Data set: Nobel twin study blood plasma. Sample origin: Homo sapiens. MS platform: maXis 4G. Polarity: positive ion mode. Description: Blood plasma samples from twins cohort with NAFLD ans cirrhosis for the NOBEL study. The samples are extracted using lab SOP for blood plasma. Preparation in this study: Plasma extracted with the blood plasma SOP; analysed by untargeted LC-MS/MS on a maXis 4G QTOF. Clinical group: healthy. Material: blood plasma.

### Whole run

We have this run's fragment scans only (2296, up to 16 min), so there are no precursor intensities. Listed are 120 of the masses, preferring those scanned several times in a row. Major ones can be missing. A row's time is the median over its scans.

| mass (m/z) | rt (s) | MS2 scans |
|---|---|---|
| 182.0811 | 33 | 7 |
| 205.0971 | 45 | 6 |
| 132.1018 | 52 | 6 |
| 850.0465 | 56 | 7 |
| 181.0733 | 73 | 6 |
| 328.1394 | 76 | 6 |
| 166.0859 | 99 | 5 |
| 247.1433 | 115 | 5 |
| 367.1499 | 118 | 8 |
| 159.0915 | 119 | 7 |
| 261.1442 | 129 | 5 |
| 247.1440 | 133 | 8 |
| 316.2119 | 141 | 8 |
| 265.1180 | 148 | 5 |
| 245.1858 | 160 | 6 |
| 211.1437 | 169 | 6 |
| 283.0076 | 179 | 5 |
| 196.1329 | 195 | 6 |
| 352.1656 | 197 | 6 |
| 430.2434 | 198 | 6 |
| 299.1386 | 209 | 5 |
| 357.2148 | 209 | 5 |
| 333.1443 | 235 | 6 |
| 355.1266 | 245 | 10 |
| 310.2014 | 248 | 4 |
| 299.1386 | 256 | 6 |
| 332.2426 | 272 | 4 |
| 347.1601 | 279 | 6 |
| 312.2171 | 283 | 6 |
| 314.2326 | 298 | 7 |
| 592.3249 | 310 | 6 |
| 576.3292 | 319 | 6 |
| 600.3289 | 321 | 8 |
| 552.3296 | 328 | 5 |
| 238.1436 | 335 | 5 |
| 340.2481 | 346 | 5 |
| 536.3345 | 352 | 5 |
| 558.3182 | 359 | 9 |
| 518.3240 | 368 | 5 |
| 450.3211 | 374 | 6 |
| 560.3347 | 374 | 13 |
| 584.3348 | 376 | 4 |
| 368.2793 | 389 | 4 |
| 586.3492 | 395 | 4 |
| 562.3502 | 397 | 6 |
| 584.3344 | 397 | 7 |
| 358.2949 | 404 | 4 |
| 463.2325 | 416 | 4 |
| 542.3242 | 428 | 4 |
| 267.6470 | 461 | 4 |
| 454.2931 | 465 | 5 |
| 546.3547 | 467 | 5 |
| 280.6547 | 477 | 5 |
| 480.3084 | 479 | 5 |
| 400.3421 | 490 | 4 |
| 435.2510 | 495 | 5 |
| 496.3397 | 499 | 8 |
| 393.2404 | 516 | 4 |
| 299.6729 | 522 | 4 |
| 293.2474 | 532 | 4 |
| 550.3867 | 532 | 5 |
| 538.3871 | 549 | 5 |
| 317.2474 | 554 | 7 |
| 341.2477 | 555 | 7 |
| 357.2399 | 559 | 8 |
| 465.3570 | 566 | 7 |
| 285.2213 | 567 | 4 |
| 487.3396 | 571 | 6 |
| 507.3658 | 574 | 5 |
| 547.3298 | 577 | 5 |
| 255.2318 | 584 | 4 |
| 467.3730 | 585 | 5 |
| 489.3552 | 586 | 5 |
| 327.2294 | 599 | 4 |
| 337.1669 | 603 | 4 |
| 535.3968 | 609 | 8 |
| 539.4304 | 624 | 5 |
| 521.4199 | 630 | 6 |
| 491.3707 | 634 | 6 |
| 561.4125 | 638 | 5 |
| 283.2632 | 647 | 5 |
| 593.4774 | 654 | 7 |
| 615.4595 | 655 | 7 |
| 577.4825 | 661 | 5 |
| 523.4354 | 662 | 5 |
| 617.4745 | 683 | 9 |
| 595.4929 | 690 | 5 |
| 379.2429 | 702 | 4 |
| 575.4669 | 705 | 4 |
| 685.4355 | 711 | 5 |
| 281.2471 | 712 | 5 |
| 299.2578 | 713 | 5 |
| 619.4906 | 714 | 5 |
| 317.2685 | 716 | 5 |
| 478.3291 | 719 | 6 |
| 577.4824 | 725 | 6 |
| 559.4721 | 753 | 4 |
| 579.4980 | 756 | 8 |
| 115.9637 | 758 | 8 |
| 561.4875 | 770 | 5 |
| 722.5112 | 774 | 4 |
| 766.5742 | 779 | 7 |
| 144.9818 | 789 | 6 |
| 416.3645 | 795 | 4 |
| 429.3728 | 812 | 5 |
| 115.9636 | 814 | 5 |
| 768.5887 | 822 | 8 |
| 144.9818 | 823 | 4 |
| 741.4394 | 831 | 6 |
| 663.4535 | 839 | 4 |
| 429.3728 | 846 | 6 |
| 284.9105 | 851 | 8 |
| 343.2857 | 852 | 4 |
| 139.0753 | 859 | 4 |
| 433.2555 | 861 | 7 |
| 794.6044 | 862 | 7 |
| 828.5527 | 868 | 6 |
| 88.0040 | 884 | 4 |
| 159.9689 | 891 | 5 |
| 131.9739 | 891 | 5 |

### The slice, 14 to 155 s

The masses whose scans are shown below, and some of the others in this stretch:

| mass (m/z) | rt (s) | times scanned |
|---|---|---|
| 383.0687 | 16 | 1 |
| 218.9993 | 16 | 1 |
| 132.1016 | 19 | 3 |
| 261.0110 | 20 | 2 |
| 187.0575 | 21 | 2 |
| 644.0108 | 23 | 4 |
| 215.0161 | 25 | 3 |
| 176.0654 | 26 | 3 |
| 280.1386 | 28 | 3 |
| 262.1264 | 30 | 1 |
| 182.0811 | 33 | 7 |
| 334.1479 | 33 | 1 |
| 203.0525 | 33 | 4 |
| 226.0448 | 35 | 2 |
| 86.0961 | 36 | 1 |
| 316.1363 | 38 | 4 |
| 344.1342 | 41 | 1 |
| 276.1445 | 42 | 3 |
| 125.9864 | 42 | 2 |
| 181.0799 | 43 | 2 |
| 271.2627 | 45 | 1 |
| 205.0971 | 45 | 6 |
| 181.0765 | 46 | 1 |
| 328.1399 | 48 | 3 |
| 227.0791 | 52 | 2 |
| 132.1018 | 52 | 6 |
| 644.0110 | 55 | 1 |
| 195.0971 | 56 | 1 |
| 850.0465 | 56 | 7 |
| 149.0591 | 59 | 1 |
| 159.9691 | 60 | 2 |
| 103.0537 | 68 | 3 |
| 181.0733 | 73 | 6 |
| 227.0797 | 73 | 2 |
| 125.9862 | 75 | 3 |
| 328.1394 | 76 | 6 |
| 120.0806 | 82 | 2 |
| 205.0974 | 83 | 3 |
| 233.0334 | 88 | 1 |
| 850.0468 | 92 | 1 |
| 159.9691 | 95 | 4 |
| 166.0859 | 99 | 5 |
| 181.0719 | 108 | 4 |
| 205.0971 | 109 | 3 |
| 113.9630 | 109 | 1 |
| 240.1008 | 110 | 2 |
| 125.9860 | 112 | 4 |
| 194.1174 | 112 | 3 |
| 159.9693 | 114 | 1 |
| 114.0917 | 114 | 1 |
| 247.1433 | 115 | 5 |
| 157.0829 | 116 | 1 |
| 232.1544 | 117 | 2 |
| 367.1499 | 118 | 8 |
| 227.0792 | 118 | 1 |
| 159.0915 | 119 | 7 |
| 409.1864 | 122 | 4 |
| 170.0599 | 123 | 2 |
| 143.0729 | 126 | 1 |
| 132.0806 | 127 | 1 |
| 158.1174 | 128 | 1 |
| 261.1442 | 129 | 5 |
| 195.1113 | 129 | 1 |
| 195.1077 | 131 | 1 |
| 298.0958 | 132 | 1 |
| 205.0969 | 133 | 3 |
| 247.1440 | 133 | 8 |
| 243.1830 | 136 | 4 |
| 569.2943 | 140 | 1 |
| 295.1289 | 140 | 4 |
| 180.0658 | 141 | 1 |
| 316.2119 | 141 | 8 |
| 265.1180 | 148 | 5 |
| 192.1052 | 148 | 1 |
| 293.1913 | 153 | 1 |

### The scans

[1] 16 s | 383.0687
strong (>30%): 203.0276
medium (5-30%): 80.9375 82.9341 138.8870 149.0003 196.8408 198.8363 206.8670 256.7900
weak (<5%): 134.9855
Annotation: Reads as inorganic or metal-containing ion.

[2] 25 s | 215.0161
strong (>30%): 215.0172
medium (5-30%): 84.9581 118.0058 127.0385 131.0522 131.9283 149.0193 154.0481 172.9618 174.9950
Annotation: Formula: undetermined. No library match.

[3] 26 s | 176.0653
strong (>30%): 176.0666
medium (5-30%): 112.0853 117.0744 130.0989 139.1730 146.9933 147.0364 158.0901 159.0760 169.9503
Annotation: Formula: undetermined. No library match.

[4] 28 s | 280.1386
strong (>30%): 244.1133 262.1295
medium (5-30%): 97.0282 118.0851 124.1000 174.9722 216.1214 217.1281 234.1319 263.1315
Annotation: Ion formula probably C11H22NO7+.

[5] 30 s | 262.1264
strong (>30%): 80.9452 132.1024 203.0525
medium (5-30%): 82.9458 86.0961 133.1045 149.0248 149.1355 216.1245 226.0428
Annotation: Neutral losses: C3H9N to 203.0525. Small ions: 86.0961 C5H12N+. Commonly read as 86.0961 (leucine or isoleucine immonium), though other structures fit. Formula: undetermined. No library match.

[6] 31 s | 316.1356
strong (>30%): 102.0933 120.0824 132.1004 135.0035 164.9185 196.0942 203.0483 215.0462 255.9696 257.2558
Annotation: Formula: undetermined. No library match.

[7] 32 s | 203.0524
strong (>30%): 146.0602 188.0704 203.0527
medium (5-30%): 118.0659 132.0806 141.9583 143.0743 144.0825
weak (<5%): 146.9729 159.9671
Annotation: Reads as calcium adduct ion (CaC6H15N2OS+).

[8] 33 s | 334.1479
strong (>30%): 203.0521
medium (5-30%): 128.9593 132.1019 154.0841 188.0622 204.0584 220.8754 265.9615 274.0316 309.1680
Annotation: Ion C18H24NO3S+, likely [M+H]+ of C18H23NO3S; structure open. This scan alone may not settle the call.
Peak assignments: 203.0521: C12H11OS+ | 188.0622: C15H8+• | 132.1019: C6H14NO2+

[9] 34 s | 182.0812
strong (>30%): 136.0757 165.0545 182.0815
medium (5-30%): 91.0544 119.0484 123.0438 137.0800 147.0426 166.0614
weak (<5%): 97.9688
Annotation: Tyrosine, C9H11NO3, [M+H]+, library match (level 2). SMILES NC(Cc1ccc(O)cc1)C(=O)O.
Peak assignments: 182.0815: C9H12NO3+ precursor | 165.0545: C9H9O3+ (loss of NH3) | 136.0757: C8H10NO+ (loss of CH2O2) | 123.0438: C7H7O2+ (loss of C2H5NO) | 119.0484: C8H7O+ (loss of CH5NO2) | 91.0544: C7H7+ (loss of C2H5NO3)

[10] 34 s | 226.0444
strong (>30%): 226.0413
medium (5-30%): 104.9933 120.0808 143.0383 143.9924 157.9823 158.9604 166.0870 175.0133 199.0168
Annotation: Appears at about the same time as scan 9, and together they fit one molecule, C9H11NO3, as [M+H]+ there and [M+2Na-H]+ here. From this scan alone: Neutral losses: C5H8 to 157.9823. Formula: undetermined. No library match.

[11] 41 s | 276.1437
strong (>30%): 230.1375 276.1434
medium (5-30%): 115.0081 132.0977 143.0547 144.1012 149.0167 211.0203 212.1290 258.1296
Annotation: Ion formula probably C12H22NO6+.

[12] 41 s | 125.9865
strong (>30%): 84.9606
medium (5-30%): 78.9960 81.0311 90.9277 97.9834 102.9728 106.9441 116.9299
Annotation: Reads as inorganic or metal-containing ion.

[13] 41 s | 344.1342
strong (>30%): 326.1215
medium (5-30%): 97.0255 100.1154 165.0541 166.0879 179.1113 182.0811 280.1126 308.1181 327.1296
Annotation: Ion formula probably C15H22NO8+.
Peak assignments: 327.1296: C15H21NO7+• | 326.1215: C15H20NO7+ (loss of H2O) | 182.0811: C9H12NO3+ | 165.0541: C9H9O3+

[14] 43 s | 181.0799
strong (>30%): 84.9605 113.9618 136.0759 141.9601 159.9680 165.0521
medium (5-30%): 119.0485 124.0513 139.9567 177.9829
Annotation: Formula: undetermined. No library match.

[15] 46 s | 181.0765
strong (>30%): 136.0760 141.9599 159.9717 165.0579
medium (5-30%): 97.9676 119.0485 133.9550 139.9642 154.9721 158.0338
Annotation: Formula: undetermined. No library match.

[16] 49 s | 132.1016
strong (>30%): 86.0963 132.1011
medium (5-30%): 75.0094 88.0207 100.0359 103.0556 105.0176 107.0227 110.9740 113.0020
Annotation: Ion C6H14NO2+, likely [M+H]+ of C6H13NO2; structure open. Likely class: Carboxylic acids and derivatives. This scan alone may not settle the call.
Candidates for C6H13NO2 [M+H]+, with the chance of each: Isoleucine, CCC(C)C(N)C(=O)O 0.21 | Leucine, CC(C)CC(N)C(=O)O 0.04 | other 0.75
Peak assignments: 132.1011: C6H14NO2+ precursor | 86.0963: C5H12N+ (loss of CH2O2)

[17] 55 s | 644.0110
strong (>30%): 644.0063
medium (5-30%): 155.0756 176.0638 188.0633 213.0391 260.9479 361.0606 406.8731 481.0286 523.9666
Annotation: Ion formula probably C21H20BrN9NaO5S2+.

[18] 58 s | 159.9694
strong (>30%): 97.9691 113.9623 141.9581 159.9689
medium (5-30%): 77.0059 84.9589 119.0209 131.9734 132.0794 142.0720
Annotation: Ion formula probably C4H2NO4S+. This scan alone may not settle the call.

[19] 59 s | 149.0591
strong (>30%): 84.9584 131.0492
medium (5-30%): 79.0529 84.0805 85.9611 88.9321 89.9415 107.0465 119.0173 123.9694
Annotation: Ion C9H9O2+, likely [M+H]+ of C9H8O2; structure open. Some main peaks are unassigned, so the spectrum may be mixed.

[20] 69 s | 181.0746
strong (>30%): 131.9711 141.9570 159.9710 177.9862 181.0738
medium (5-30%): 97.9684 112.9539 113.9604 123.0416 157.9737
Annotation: Reads as inorganic or metal-containing ion. This scan alone may not settle the call.

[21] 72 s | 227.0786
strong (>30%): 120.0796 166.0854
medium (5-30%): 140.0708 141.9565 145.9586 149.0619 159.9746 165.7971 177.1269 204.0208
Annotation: Ion C11H12N2NaO2+, likely [M+Na]+ of C11H12N2O2; structure open. This ion alone may not settle the call.
Peak assignments: 140.0708: C7H10NO2+ (loss of C4H2NNa) | 120.0796: C8H10N+

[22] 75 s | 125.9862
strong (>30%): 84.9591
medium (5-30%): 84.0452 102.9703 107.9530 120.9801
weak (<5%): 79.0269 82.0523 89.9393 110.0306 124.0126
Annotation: Reads as calcium adduct ion (CaC3H4NO2+).

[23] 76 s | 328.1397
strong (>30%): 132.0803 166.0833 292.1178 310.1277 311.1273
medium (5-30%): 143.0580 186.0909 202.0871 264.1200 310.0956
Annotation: Ion C15H22NO7+, likely [M+H]+ of C15H21NO7; structure open. This scan alone may not settle the call.
Peak assignments: 310.1277: C15H20NO6+ (loss of H2O) | 292.1178: C15H18NO5+ (loss of 2 H2O) | 186.0909: C12H12NO+ | 132.0803: C9H10N+

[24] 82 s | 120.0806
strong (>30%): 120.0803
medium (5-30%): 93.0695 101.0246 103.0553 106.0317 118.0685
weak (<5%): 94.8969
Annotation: The ion is C8H10N+.

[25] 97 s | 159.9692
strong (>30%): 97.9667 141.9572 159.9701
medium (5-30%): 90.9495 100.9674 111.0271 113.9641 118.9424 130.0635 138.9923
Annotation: Reads as inorganic or metal-containing ion.

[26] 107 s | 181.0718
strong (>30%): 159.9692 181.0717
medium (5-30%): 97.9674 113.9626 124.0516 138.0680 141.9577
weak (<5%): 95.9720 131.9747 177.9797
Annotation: Reads as inorganic or metal-containing ion.

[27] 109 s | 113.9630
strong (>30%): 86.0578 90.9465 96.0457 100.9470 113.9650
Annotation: Reads as inorganic or metal-containing ion. This scan alone may not settle the call.

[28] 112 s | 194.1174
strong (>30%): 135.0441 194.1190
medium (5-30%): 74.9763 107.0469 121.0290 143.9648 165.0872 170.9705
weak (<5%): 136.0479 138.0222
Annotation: Neutral losses: C3H9N to 135.0441. Formula: undetermined. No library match.

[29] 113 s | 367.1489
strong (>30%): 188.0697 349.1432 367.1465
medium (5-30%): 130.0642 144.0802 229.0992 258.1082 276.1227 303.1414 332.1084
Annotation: The ion is C17H23N2O7+. This scan alone may not settle the call.

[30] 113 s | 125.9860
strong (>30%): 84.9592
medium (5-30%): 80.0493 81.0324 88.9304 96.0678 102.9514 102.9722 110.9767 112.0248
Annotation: Reads as calcium adduct ion (CaC3H4NO2+).

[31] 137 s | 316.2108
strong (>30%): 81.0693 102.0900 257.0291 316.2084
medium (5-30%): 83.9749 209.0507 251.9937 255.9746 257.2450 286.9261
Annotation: Small ions: 81.0693 C6H9+. Formula: undetermined. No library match.

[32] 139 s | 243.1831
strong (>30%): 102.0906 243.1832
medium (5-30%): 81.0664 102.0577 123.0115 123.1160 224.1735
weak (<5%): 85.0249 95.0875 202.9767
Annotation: Small ions: 123.1160 C9H15+. Formula: undetermined. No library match.

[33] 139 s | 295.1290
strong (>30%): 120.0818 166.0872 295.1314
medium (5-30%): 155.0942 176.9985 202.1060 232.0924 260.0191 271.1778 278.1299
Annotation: The ion is C14H19N2O5+.

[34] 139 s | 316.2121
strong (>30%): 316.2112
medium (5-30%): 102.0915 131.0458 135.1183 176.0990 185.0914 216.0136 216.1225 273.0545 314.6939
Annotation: Ion formula probably C16H30NO5+. This scan alone may not settle the call.

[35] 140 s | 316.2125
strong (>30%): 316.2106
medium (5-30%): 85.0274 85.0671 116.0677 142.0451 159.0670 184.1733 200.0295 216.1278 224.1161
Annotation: Ion formula probably C16H30NO5+. This scan alone may not settle the call.

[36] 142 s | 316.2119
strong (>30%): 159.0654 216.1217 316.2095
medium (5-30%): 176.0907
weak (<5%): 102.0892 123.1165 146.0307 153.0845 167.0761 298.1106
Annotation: Ion C16H30NO5+, likely [M+H]+ of C16H29NO5; structure open.
Candidates for C16H29NO5 [M+H]+, with the chance of each: C=C(CC(=O)OC)OOCCN1C(C)(C)CC(O)CC1(C)C 0.14 | COC(=O)CCC(=O)OCCN1C(C)(C)CC(O)CC1(C)C 0.13 | other 0.73
Peak assignments: 216.1217: C10H18NO4+ | 176.0907: C7H14NO4+ | 159.0654: C7H11O4+ | 123.1165: C9H15+

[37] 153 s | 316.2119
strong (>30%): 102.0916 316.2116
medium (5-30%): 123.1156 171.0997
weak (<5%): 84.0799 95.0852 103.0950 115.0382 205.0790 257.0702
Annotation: Ion C16H30NO5+, likely [M+H]+ of C16H29NO5; structure open. This scan alone may not settle the call.
Candidates for C16H29NO5 [M+H]+, with the chance of each: COC(=O)CCC(=O)OCCN1C(C)(C)CC(O)CC1(C)C 0.16 | other 0.84
Peak assignments: 316.2116: C16H30NO5+ precursor | 123.1156: C9H15+ | 115.0382: C5H7O3+ | 102.0916: C5H12NO+ | 84.0799: C5H10N+

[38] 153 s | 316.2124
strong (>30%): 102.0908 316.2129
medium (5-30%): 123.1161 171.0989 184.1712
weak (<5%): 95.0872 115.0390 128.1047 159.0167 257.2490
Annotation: Small ions: 123.1161 C9H15+, 115.0390 C5H7O3+, 102.0908 C5H12NO+. Formula: undetermined. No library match.

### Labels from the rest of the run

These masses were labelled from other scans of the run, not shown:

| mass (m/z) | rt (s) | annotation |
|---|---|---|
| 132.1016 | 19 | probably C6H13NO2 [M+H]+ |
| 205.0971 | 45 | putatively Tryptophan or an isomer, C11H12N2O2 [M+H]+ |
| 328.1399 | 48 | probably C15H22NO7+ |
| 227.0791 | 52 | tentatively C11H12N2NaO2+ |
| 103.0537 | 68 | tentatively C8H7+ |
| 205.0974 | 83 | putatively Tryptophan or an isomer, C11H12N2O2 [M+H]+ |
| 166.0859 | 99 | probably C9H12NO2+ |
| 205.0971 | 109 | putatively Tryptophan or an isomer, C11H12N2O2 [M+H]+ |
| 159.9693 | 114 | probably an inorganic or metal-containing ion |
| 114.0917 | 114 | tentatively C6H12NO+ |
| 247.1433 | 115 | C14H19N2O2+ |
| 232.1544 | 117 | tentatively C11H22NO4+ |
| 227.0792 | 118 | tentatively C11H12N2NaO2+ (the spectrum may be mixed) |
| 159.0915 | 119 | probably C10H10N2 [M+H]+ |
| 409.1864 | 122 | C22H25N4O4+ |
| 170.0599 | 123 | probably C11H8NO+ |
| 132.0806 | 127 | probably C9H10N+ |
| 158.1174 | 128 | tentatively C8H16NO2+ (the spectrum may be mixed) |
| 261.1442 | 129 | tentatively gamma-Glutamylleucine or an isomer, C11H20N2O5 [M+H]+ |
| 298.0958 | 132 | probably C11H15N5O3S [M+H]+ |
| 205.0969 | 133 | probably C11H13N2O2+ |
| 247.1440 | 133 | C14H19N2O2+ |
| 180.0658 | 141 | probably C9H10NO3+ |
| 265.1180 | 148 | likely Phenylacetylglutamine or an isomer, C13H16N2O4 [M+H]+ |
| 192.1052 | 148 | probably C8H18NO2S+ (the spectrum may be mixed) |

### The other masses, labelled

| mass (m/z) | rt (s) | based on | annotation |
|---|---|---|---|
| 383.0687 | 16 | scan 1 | probably an inorganic or metal-containing ion |
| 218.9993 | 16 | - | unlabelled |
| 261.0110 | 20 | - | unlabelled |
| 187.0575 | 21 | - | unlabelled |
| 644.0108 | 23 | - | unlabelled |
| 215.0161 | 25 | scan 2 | unlabelled |
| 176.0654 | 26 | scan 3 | unlabelled |
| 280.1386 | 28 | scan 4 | tentatively C11H22NO7+ |
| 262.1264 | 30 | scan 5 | unlabelled |
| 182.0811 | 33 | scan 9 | putatively Tyrosine, C9H11NO3 [M+H]+ |
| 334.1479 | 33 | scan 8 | probably C18H23NO3S [M+H]+ |
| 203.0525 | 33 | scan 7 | probably a calcium adduct ion |
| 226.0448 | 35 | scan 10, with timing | probably [M+2Na-H]+ of the molecule that gives 182.0811 (putatively Tyrosine) |
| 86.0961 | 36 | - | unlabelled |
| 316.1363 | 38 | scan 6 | unlabelled |
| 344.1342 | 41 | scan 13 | tentatively C15H22NO8+ |
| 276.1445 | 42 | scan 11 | tentatively C12H22NO6+ |
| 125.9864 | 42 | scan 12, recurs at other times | probably an inorganic or metal-containing ion (perhaps background, or a peak's tail) |
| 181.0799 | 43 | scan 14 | unlabelled |
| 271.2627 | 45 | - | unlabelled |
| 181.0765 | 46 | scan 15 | unlabelled |
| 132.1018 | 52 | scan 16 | probably C6H13NO2 [M+H]+ |
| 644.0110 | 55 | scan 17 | tentatively C21H20BrN9NaO5S2+ |
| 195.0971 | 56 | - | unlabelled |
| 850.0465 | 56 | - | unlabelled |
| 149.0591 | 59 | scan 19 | probably C9H8O2 [M+H]+ (the spectrum may be mixed) |
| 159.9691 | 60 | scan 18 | tentatively C4H2NO4S+ |
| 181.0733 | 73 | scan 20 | probably an inorganic or metal-containing ion |
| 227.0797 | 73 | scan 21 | probably C11H12N2O2 [M+Na]+ |
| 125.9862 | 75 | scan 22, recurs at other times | probably a calcium adduct ion (perhaps background, or a peak's tail) |
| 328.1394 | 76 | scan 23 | probably C15H21NO7 [M+H]+ |
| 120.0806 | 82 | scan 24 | probably C8H10N+ |
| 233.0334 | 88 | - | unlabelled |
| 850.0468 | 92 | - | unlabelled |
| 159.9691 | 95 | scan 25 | probably an inorganic or metal-containing ion |
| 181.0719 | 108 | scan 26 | probably an inorganic or metal-containing ion |
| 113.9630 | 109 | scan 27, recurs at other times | probably an inorganic or metal-containing ion (perhaps background, or a peak's tail) |
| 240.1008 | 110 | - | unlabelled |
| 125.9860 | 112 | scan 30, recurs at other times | probably a calcium adduct ion (perhaps background, or a peak's tail) |
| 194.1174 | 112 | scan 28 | unlabelled |
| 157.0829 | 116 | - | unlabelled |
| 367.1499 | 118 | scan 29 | probably C17H23N2O7+ |
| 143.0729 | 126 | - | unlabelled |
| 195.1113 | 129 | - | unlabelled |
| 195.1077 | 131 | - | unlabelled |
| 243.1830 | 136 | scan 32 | unlabelled |
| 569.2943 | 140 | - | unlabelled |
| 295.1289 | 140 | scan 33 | probably C14H19N2O5+ |
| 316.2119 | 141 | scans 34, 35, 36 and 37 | probably C16H29NO5 [M+H]+ |
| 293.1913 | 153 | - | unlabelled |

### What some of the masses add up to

- At 33 s, 2 masses probably come from one molecule, putatively Tyrosine (C9H11NO3): 182.0811 [M+H]+ and 226.0448 [M+2Na-H]+.